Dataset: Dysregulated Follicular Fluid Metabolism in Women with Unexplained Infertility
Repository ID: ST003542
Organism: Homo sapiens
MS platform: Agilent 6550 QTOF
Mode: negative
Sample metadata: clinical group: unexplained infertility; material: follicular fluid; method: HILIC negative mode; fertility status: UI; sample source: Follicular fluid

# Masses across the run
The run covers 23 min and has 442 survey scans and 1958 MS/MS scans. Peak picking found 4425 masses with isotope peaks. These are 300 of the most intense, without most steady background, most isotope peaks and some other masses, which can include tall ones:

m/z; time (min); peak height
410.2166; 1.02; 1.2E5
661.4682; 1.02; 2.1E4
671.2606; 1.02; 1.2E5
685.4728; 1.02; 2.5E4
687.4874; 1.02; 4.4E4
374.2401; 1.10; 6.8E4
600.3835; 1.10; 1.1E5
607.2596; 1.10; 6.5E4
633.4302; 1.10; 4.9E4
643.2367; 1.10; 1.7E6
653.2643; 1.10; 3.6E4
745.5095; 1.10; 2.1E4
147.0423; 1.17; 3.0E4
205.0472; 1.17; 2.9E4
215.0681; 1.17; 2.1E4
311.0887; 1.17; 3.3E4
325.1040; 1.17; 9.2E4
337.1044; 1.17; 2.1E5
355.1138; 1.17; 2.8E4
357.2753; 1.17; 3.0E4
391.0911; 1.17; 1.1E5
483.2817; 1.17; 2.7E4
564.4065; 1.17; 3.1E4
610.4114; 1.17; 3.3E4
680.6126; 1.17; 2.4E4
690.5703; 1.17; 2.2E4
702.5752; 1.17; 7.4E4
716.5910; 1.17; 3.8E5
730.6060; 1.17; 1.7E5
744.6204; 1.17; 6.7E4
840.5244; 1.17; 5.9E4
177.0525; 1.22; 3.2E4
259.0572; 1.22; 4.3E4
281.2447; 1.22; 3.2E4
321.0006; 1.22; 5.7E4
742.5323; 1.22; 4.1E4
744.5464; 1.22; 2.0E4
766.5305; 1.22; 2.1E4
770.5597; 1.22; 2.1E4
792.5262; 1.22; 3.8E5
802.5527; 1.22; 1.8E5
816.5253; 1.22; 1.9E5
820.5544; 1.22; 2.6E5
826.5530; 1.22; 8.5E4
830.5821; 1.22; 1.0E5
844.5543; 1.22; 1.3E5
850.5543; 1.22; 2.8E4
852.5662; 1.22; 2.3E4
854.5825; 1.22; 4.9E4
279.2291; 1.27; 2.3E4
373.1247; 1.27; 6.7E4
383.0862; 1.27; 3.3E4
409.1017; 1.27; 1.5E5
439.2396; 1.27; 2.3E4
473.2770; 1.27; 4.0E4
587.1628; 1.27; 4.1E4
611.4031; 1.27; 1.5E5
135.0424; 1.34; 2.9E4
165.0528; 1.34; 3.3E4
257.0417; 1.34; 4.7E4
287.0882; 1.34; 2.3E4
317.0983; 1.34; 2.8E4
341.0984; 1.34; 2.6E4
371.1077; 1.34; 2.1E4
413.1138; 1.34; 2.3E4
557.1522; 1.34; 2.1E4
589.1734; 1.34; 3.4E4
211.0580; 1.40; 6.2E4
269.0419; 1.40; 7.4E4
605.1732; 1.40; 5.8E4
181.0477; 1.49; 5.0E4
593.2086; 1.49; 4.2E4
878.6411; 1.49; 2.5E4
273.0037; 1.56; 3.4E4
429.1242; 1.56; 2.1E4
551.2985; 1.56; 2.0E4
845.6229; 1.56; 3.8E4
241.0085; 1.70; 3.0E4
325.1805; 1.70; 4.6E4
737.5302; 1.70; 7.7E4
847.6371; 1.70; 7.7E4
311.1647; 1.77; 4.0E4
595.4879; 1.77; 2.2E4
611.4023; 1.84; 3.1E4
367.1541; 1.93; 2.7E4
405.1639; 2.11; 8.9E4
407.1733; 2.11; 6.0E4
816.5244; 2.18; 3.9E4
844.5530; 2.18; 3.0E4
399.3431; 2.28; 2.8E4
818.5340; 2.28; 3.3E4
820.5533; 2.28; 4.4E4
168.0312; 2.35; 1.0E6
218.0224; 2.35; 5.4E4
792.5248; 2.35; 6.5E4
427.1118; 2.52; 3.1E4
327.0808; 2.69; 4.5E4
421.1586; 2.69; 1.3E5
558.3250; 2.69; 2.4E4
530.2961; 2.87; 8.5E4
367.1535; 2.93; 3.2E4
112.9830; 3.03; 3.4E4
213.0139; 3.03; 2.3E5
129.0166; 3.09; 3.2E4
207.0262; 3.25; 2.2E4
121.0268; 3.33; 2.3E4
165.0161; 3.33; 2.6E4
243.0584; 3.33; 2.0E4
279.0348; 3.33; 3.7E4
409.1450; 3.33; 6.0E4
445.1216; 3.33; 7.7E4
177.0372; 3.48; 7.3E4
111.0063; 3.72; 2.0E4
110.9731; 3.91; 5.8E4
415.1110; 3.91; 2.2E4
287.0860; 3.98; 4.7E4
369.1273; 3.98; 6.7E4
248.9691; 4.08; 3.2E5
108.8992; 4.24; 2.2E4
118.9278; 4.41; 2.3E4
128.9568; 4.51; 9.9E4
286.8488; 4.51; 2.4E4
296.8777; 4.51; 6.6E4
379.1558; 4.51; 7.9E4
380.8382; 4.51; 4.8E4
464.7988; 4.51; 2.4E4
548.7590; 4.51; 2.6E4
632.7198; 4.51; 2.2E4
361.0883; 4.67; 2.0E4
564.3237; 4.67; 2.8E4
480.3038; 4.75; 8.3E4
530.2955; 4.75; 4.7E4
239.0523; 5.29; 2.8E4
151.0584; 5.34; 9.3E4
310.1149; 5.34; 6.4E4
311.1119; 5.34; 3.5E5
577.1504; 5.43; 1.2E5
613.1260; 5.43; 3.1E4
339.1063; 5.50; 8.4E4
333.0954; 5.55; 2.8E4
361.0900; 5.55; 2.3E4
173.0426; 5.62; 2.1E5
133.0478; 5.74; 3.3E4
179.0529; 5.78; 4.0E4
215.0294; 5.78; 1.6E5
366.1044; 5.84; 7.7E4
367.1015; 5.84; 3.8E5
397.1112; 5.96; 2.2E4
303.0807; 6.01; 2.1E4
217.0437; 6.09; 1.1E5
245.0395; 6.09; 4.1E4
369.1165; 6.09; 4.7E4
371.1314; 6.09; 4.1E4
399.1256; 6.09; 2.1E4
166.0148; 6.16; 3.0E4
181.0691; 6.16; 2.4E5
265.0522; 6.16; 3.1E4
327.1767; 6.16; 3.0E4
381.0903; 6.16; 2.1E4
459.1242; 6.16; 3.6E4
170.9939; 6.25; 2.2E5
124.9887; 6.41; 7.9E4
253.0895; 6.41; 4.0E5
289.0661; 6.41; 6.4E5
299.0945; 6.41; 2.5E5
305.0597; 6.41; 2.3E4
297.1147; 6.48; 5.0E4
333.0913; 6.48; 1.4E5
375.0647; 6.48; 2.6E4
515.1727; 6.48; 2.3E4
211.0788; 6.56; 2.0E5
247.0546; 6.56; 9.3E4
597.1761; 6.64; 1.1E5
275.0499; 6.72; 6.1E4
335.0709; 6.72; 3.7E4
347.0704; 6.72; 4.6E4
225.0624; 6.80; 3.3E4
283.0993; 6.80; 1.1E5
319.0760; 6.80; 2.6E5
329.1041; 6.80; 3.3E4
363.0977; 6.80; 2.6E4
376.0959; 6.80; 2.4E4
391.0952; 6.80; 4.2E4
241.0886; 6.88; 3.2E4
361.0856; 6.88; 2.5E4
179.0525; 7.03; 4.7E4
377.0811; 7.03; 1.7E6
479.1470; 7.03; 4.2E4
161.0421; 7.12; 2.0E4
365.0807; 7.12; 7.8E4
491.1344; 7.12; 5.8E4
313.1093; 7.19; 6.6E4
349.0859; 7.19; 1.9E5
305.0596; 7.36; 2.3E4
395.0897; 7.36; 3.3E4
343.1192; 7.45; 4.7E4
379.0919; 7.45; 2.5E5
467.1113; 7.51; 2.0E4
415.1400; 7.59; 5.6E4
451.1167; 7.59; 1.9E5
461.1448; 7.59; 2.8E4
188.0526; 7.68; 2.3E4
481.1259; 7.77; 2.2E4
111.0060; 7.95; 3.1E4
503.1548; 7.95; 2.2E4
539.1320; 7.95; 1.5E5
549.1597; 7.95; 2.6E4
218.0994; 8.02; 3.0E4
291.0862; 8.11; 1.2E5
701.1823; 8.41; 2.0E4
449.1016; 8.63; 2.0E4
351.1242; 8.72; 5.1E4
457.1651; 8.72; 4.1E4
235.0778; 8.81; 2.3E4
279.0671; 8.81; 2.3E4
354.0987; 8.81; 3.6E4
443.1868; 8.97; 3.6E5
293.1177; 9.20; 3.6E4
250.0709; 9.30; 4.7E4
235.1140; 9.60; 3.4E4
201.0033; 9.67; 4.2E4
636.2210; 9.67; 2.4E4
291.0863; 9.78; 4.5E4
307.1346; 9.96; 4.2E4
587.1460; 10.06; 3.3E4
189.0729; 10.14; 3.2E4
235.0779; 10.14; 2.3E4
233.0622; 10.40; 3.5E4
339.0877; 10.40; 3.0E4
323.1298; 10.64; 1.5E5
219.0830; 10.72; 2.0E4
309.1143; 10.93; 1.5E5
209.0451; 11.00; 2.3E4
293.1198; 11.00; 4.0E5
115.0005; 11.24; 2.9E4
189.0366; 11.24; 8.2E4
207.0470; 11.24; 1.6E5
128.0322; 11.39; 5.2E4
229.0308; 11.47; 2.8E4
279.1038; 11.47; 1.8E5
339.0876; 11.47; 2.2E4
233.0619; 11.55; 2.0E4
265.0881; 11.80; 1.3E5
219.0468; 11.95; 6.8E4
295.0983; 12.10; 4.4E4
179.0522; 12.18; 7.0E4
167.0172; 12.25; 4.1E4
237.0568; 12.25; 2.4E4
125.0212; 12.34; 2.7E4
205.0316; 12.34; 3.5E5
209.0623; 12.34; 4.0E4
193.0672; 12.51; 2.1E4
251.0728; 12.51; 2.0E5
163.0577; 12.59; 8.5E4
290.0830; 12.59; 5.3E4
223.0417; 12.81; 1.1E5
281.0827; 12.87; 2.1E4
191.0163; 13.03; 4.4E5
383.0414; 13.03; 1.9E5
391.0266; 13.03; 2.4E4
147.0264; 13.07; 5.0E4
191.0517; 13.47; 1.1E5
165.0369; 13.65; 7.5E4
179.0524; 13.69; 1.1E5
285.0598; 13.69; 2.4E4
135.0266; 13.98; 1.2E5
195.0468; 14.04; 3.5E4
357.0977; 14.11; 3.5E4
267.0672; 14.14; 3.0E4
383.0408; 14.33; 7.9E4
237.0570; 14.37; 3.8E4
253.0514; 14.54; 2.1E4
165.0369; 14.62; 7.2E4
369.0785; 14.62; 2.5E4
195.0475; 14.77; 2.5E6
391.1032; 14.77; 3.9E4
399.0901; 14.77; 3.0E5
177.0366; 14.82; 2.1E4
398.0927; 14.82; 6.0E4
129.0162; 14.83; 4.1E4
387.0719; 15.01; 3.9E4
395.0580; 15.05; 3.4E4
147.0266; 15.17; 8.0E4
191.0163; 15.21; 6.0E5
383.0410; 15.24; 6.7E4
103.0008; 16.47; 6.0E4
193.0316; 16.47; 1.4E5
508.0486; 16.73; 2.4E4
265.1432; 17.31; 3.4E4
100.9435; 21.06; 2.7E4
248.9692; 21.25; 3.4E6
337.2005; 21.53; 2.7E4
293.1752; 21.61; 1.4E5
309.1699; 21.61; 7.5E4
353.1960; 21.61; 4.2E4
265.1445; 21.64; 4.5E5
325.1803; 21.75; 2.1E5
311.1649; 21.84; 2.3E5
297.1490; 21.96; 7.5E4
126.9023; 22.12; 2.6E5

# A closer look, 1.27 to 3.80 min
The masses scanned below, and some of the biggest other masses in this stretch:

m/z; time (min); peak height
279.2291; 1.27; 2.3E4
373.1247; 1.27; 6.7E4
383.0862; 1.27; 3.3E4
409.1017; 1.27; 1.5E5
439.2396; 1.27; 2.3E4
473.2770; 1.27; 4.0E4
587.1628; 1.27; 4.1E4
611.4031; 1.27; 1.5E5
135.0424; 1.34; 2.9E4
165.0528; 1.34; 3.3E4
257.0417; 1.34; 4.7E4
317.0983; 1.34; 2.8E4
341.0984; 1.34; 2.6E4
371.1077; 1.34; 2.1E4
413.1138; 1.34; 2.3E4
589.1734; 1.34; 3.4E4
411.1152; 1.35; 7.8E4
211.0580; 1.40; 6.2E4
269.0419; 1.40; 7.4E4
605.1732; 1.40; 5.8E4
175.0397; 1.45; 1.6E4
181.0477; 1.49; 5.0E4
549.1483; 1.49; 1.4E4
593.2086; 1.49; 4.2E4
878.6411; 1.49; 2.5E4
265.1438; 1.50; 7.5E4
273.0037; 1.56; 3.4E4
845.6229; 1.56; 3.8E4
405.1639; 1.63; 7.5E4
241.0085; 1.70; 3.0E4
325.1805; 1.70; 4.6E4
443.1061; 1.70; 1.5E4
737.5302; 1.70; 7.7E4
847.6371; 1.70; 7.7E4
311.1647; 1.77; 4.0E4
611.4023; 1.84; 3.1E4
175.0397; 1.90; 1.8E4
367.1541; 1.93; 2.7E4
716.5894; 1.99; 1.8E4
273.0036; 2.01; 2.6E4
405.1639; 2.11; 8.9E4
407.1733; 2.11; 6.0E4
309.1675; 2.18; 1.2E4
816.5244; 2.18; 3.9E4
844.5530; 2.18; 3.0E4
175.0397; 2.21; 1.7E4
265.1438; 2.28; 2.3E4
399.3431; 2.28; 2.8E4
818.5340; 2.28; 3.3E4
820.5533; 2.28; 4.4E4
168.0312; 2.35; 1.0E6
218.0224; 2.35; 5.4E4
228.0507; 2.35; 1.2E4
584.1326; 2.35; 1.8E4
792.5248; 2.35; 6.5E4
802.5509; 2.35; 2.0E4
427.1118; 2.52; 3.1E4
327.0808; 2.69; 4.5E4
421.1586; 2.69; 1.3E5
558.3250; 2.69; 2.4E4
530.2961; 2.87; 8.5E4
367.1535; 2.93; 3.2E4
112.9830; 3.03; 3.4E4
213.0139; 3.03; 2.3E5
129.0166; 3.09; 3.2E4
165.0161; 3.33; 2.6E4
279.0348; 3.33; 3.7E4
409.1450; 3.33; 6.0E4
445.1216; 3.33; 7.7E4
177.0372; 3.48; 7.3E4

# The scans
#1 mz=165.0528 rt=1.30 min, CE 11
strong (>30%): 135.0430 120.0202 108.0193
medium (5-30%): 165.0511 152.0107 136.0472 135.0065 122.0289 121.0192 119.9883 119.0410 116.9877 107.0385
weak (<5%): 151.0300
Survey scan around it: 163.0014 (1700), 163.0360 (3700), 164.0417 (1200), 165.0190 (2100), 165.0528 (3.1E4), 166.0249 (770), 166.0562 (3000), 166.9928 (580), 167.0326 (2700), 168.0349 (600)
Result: Losses from the precursor: CH2O to 135.0430. Small ions: 108.0193 C4H2N3O-.

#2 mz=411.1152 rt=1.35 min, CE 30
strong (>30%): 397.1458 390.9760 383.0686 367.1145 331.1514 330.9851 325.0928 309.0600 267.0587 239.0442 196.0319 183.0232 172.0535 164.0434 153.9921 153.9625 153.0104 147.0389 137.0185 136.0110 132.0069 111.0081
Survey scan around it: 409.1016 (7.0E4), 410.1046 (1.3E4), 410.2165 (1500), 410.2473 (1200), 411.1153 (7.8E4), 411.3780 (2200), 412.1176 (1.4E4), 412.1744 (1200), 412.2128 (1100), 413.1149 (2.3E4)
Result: Small ions: 111.0081 C5H3O3-.

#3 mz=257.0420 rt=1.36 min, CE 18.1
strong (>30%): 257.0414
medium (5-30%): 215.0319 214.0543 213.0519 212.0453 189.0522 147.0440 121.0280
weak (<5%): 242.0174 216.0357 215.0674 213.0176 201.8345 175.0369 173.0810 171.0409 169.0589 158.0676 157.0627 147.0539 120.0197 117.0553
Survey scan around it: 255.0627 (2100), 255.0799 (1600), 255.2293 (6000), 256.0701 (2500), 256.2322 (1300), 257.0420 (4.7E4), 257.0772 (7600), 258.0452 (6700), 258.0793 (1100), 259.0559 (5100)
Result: Candidate ion formulas, none certain: C7H14O8P- 0.65. The first would be C7H15O8P as [M-H]-. Assuming C7H14O8P-: fragments: 215.0319 C5H12O7P-, 213.0519 C6H14O6P-, 175.0369 C3H12O6P-, 171.0409 C4H12O5P-, 157.0627 C4H14O4P-, 121.0280 C7H5O2-, 117.0553 C5H9O3-. Losses from the precursor: C2H2O to 215.0319, CO2 to 213.0519, C3H2O3 to 171.0409.

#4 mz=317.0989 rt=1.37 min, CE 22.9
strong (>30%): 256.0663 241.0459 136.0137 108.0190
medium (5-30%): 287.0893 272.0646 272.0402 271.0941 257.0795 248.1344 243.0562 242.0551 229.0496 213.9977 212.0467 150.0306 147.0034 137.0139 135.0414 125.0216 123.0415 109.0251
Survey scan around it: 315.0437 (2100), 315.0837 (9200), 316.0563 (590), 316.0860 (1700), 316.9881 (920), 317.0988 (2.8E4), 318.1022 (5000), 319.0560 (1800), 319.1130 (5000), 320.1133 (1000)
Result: Losses from the precursor: CH2O to 287.0893, C2H7N to 272.0402, CH2O2 to 271.0941. Small ions: 108.0190 C4H2N3O-.

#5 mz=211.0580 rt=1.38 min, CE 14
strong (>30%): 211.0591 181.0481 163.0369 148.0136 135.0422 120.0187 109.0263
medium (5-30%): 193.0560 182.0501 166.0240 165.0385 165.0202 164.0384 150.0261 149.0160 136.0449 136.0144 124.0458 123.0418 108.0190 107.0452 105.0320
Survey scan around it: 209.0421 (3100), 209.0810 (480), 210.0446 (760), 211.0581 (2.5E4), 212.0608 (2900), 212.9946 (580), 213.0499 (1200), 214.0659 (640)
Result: Candidate ion formulas, none certain: C6H7N6O3- 0.19. Losses from the precursor: CH2O to 181.0481. Small ions: 166.0240 C6H4N3O3-, 108.0190 C4H2N3O-.

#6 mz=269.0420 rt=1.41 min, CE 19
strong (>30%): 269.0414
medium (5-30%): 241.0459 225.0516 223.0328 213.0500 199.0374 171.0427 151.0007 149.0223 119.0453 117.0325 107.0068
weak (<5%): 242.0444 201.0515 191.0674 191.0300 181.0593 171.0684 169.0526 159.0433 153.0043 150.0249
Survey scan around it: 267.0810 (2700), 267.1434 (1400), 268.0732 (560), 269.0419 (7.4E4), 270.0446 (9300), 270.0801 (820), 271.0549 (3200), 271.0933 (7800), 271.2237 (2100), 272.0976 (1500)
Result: Losses from the precursor: CO to 241.0459, CO2 to 225.0516.

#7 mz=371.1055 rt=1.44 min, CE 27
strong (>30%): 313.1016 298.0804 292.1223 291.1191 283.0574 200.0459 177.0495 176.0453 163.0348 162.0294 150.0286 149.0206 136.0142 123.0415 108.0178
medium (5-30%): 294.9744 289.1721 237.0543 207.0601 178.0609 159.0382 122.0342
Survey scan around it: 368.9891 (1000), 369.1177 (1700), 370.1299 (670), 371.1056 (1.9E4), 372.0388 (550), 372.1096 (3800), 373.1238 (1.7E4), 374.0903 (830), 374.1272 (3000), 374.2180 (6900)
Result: Small ions: 122.0342 C5H4N3O-.

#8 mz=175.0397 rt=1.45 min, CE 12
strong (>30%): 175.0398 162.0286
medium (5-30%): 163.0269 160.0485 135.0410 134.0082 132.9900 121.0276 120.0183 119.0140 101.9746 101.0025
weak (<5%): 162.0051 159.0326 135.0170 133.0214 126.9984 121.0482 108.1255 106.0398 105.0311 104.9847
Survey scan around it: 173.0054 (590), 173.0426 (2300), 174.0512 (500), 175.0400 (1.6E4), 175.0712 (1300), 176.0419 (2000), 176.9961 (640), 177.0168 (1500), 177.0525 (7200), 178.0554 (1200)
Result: Tentative composition C10H7O3-. Possibly formed in the source.

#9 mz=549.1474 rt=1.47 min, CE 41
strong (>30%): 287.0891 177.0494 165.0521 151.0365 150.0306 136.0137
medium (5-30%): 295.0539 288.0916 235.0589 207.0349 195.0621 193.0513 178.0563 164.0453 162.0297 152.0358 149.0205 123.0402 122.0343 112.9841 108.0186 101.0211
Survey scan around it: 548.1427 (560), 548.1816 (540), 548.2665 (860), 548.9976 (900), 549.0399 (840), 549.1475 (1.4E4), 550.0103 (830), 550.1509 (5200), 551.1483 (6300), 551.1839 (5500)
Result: Small ions: 122.0343 C5H4N3O-, 108.0186 C4H2N3O-.

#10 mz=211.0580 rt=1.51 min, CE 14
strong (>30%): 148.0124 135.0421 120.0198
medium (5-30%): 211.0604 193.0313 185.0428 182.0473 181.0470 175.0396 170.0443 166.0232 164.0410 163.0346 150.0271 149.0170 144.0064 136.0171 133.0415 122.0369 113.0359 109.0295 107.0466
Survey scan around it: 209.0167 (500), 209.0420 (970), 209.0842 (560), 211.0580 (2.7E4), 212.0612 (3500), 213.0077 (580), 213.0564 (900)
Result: Losses from the precursor: CH2O to 181.0470.

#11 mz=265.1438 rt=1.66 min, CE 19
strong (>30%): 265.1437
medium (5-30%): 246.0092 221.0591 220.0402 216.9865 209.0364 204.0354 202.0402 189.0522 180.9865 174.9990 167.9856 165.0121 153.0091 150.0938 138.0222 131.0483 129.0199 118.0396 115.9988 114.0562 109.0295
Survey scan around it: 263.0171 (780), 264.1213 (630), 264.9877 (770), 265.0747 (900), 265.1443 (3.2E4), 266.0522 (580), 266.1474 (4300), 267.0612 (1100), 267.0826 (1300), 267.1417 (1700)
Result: Tentative composition C15H21O4-. A better scan would help confirm this.

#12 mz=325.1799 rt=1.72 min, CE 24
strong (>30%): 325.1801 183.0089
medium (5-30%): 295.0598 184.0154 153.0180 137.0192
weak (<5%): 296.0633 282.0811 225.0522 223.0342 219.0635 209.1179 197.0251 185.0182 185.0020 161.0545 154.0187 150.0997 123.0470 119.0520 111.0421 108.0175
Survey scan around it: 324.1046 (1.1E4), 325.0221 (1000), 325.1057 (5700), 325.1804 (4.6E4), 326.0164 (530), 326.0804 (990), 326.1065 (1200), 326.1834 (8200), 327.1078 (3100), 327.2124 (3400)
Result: Tentative composition C18H29O3S-. A better scan would help confirm this.

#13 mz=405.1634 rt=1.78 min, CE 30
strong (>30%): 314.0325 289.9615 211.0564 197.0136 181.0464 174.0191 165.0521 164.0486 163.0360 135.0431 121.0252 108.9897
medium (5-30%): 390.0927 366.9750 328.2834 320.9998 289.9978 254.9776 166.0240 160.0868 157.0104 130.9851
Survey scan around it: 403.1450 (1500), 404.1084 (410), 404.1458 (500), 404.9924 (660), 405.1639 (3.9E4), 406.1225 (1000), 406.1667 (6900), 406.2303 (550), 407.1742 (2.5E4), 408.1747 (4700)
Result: Candidate ion formulas, none certain: C14H26N6O6P- 0.09. Small ions: 166.0240 C6H4N3O3-.

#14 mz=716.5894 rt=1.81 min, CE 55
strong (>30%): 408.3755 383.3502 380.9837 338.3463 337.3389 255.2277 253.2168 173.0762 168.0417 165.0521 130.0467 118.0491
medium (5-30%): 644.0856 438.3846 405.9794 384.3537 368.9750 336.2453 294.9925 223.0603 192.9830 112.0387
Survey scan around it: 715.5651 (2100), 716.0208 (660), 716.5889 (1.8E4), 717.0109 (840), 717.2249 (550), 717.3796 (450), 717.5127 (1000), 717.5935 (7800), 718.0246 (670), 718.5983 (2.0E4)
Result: Small ions: 118.0491 C4H8NO3-, 112.0387 C5H6NO2-.

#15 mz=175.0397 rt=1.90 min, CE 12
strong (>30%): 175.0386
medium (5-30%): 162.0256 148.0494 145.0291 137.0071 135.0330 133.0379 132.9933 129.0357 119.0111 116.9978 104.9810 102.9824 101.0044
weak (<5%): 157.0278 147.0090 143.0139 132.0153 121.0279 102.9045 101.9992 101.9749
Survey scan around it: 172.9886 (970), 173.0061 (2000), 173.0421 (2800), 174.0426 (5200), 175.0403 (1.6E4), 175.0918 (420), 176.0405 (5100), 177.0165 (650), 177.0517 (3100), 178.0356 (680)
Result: Losses from the precursor: C2H4 to 147.0090, CH2O to 145.0291, C3H6 to 132.9933.

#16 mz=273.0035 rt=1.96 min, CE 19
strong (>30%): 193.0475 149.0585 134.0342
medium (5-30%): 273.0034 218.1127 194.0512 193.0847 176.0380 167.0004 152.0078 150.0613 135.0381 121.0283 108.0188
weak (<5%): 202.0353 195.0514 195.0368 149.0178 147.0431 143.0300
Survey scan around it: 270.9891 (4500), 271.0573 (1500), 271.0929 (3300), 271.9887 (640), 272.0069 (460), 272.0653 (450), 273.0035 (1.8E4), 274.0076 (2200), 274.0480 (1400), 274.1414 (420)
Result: Losses from the precursor: SO3 to 193.0475. Small ions: 108.0188 C4H2N3O-.

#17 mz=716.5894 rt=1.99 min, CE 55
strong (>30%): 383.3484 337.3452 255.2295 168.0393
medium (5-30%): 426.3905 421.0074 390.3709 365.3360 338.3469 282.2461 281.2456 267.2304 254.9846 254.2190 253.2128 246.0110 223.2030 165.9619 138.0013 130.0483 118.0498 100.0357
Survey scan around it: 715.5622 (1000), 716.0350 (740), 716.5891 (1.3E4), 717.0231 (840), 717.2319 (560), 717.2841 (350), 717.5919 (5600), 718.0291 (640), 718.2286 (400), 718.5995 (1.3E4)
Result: Small ions: 168.0393 C6H6N3O3-, 118.0498 C4H8NO3-.

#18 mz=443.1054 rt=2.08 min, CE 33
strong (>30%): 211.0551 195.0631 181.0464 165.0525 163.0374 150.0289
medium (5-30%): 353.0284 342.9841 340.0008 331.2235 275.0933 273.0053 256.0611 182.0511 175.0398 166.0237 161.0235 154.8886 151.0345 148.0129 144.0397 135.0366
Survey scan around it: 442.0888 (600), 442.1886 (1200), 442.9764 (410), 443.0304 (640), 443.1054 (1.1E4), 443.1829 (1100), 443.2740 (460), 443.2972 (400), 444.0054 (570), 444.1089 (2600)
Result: Candidate ion formulas, none certain: C15H20N6O8P- 0.18. Small ions: 166.0237 C6H4N3O3-, 150.0289 C6H4N3O2-.

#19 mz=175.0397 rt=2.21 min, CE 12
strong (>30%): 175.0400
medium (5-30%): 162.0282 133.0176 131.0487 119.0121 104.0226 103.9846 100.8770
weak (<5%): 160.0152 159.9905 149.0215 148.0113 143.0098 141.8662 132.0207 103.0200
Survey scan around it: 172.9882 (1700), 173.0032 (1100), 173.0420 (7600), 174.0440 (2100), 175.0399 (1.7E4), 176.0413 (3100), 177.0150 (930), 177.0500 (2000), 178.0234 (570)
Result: Tentative composition C10H7O3-. A better scan would help confirm this.

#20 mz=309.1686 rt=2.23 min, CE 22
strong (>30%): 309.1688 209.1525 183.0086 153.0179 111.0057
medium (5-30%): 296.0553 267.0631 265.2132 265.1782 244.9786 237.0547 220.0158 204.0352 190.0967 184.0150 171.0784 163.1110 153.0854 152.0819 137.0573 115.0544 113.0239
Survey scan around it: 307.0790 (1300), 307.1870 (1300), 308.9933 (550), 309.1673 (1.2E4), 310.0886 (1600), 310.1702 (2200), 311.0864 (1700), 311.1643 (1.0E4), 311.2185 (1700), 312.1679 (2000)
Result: Tentative composition C17H25O5-. Much of the strong signal is not assigned to this ion.

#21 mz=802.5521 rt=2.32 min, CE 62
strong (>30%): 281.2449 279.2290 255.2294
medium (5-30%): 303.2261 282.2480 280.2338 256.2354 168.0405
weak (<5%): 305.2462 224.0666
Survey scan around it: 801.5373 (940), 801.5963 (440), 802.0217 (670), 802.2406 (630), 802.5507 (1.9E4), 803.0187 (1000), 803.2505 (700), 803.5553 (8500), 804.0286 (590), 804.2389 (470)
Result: [M+HCOO]- of PC 34:2, C42H80NO8P. Estimated probability 0.95.
Peaks:
305.2462 C20H33O2-
281.2449 C18H33O2-
279.2290 C18H31O2-
255.2294 C16H31O2-
224.0666 C7H15NO5P-
168.0405 C8H8O4-•

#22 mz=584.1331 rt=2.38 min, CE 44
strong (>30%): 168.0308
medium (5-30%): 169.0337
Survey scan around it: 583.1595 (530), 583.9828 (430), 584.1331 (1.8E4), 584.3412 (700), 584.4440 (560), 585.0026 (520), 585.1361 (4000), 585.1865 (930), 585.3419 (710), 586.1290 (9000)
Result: Candidate ion formulas, none certain: C24H30N3O10S2- 0.16.

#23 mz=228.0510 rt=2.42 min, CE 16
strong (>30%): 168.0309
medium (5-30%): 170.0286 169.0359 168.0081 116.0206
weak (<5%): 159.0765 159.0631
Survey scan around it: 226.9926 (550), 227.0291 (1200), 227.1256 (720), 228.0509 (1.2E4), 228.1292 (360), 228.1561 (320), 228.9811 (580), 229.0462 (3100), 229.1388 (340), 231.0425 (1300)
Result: Losses from the precursor: C2H4O2 to 168.0309.

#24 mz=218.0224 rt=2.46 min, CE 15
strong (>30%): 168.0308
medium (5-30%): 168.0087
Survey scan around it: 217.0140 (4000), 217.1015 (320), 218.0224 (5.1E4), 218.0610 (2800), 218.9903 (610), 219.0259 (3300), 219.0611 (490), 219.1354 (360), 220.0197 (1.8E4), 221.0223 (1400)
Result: Not annotated.

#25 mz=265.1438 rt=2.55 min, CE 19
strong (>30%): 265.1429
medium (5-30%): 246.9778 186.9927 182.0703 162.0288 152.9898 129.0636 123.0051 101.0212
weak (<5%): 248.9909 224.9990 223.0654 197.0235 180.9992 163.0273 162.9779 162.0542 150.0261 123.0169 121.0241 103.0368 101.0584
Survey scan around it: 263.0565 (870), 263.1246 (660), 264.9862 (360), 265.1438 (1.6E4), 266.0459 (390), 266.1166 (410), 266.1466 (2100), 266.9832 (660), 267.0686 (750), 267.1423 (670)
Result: Unassigned.

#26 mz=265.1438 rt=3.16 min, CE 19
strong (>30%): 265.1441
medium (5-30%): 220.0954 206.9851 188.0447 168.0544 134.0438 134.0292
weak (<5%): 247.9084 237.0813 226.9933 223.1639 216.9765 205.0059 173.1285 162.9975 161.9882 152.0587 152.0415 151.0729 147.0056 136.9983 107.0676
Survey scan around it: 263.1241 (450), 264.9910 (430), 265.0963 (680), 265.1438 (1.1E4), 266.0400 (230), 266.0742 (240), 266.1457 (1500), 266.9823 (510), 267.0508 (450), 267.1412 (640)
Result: Unknown.

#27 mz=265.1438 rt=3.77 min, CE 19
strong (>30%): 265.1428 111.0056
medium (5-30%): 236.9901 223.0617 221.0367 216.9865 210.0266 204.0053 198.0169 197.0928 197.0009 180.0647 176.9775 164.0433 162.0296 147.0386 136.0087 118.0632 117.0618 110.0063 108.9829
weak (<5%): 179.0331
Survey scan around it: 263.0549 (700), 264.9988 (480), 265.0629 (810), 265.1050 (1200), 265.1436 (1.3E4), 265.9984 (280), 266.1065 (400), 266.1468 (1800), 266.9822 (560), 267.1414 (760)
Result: Tentative composition C15H21O4-. A better scan would help confirm this.

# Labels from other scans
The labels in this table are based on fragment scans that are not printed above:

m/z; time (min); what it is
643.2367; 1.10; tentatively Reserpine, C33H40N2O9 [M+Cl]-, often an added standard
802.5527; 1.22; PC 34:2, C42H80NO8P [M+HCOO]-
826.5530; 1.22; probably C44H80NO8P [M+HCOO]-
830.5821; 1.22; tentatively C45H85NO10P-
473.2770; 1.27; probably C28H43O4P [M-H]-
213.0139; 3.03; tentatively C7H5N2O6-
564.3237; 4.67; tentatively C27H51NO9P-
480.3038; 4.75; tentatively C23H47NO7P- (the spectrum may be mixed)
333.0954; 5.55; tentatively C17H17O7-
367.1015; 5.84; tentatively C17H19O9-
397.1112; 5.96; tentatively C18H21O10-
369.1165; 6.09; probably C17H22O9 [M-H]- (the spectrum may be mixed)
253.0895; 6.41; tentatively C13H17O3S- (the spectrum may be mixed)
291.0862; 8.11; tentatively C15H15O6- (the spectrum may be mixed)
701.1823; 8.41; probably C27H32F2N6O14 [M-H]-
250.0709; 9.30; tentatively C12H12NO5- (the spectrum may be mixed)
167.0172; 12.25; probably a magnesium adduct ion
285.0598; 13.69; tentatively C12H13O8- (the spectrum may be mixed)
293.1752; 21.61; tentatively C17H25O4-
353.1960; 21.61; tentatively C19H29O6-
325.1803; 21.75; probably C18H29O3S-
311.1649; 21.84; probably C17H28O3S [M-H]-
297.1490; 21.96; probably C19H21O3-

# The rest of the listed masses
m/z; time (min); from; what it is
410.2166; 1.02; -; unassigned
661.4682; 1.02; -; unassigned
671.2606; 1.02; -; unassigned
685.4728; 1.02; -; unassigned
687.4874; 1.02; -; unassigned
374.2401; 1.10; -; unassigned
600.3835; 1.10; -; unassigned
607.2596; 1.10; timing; probably [M-H]- of the molecule that gives 643.2367 (tentatively Reserpine), often an added standard
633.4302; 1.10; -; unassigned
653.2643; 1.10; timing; probably [M+HCOO]- of the molecule that gives 643.2367 (tentatively Reserpine), often an added standard
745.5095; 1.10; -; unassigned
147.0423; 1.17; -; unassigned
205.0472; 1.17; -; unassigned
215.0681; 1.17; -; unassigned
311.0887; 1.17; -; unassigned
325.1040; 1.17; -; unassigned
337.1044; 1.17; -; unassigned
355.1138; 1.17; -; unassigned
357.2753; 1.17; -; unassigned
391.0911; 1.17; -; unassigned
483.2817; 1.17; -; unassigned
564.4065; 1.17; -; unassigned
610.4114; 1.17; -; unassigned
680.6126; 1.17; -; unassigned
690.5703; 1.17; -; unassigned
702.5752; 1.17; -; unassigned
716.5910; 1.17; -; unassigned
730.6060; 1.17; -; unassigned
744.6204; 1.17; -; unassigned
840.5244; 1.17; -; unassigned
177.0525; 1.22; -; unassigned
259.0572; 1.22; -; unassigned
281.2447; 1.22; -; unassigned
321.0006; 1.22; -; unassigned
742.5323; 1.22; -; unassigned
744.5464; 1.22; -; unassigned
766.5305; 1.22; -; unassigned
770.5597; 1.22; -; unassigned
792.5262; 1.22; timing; probably [M+Cl]- of the molecule that gives 802.5527 (PC 34:2)
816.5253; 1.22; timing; probably [M+Cl]- of the molecule that gives 826.5530 (C44H80NO8P)
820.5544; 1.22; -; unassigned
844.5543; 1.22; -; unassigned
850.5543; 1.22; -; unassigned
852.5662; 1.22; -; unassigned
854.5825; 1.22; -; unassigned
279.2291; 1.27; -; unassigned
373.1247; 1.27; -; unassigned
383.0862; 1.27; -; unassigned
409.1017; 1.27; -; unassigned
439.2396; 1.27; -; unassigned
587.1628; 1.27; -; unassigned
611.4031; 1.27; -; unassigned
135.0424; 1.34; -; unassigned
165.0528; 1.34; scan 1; unassigned
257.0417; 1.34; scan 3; unassigned
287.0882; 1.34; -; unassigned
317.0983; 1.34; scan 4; unassigned
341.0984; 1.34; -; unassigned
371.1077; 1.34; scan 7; unassigned
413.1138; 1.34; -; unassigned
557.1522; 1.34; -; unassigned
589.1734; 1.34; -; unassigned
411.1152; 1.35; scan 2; unassigned
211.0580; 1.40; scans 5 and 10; unassigned
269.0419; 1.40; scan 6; unassigned
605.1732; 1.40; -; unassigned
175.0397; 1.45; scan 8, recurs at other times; tentatively C10H7O3- (perhaps background, or a peak's tail)
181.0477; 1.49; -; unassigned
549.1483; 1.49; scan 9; unassigned
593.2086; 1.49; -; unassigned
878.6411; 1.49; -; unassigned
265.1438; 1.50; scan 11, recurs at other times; tentatively C15H21O4- (perhaps background, or a peak's tail)
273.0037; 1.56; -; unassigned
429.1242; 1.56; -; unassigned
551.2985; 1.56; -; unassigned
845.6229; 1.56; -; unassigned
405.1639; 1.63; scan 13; unassigned
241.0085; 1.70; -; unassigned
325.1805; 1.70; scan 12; tentatively C18H29O3S-
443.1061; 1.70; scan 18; unassigned
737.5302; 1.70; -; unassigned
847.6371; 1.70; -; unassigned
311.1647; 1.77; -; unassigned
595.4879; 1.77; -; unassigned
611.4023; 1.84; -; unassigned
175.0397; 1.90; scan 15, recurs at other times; unassigned (perhaps background, or a peak's tail)
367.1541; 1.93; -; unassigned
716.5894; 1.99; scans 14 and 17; unassigned
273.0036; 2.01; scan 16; unassigned
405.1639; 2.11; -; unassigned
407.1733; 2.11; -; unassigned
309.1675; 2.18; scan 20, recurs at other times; tentatively C17H25O5- (the spectrum may be mixed) (perhaps background, or a peak's tail)
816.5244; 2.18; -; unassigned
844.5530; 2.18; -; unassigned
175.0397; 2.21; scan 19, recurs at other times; tentatively C10H7O3- (perhaps background, or a peak's tail)
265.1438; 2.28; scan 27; tentatively C15H21O4-
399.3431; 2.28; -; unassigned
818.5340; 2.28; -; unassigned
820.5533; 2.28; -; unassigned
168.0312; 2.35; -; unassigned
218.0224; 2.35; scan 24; unassigned
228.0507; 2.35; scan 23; unassigned
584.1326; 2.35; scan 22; unassigned
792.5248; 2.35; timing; probably [M+Cl]- of the molecule that gives 802.5509 (PC 34:2)
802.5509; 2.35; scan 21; PC 34:2, C42H80NO8P [M+HCOO]-
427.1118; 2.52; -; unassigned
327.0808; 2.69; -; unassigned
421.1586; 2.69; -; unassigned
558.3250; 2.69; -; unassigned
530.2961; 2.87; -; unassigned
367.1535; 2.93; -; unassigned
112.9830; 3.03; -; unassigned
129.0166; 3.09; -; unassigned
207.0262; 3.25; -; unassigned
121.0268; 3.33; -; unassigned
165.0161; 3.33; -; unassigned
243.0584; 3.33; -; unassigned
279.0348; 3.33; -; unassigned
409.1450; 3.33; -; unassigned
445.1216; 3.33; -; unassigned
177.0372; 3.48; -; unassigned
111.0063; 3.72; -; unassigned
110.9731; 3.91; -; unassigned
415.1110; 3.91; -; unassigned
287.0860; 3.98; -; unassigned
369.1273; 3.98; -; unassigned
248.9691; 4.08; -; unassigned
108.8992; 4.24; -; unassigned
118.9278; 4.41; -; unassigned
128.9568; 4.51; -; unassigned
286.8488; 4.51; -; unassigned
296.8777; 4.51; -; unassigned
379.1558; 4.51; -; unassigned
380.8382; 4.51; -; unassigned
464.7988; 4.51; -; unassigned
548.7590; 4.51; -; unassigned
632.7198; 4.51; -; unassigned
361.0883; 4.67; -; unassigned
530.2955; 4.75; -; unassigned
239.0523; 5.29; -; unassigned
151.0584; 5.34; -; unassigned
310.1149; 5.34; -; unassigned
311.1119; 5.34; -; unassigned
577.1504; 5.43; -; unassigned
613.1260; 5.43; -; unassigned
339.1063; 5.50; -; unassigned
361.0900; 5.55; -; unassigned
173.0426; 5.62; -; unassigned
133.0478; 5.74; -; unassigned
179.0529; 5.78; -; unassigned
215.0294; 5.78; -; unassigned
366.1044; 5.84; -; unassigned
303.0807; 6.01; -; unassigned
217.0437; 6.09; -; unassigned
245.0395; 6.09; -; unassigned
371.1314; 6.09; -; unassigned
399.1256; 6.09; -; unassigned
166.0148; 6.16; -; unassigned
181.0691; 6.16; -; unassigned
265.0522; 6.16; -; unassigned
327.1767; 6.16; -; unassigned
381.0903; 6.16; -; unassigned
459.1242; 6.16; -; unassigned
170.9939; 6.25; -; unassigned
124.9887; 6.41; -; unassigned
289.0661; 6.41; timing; probably [M+Cl]- of the molecule that gives 253.0895 (tentatively C13H18O3S)
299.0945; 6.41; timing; probably [M+HCOO]- of the molecule that gives 253.0895 (tentatively C13H18O3S)
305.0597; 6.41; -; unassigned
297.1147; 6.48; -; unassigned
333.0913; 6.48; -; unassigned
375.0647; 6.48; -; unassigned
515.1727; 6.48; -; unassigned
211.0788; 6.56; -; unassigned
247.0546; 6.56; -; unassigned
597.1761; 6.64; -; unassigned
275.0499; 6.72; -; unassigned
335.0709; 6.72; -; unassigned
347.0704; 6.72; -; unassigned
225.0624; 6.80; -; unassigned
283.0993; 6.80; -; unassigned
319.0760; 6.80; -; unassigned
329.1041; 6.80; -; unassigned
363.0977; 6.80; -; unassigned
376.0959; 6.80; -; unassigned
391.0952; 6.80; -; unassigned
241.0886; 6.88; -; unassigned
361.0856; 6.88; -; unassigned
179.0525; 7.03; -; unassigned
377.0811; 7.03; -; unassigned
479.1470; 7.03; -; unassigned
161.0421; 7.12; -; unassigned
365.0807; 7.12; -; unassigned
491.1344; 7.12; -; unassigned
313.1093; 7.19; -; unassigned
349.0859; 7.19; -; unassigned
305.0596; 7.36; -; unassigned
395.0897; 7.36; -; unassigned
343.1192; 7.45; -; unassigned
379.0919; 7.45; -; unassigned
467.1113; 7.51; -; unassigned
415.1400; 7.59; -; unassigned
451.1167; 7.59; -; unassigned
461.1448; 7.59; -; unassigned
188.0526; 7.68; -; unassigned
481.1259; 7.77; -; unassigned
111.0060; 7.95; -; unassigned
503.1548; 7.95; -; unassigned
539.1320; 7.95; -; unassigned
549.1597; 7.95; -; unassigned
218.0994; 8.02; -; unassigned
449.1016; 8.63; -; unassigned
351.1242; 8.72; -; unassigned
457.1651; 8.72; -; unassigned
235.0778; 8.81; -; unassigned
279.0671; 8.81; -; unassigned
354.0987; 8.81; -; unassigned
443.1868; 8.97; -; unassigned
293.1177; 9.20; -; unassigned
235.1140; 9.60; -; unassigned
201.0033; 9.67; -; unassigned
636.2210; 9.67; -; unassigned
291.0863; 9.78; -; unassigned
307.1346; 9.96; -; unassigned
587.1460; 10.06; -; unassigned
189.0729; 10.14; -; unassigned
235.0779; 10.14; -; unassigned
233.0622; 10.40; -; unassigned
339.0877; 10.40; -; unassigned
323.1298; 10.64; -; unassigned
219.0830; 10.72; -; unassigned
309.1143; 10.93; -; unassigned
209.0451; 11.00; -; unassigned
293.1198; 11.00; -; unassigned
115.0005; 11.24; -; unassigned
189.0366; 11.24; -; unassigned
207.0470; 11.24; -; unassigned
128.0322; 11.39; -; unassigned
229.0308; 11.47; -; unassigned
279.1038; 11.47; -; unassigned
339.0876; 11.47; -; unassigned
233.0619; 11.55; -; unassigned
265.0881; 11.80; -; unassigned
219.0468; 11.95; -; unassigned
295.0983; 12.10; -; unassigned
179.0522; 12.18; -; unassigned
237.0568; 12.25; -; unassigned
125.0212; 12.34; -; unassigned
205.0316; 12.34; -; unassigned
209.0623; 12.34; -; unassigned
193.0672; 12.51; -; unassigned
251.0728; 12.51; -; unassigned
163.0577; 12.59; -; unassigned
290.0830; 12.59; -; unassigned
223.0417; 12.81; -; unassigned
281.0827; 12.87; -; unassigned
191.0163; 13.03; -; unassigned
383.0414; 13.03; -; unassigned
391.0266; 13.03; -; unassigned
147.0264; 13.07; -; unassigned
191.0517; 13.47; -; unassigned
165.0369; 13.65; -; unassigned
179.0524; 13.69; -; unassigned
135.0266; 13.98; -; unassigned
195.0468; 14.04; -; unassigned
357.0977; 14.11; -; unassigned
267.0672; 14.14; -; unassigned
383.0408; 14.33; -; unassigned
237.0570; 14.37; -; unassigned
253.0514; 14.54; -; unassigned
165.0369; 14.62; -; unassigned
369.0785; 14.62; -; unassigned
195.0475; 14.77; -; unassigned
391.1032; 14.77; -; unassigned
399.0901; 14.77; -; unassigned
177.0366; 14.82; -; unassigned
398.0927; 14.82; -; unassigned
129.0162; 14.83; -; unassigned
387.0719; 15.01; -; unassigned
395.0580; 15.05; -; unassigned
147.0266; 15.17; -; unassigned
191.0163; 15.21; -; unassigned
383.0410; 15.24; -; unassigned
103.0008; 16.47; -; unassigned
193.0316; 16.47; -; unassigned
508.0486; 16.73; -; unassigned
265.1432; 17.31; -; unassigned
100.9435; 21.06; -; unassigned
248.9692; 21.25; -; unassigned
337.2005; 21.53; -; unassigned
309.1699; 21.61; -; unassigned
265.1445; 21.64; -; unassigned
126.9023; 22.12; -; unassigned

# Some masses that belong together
- At 1.10 min, 3 masses probably come from one molecule, tentatively Reserpine (C33H40N2O9), often an added standard: 643.2367 [M+Cl]-, 607.2596 [M-H]- and 653.2643 [M+HCOO]-.
- At 1.22 min, 2 masses probably come from one molecule, PC 34:2 (C42H80NO8P): 802.5527 [M+HCOO]- and 792.5262 [M+Cl]-.
- At 1.22 min, 2 masses probably come from one molecule, C44H80NO8P: 826.5530 [M+HCOO]- and 816.5253 [M+Cl]-.
- At 2.35 min, 2 masses probably come from one molecule, PC 34:2 (C42H80NO8P): 802.5509 [M+HCOO]- and 792.5248 [M+Cl]-.
- At 6.41 min, 3 masses probably come from one molecule, C13H18O3S: 253.0895 [M-H]-, 299.0945 [M+HCOO]- and 289.0661 [M+Cl]-.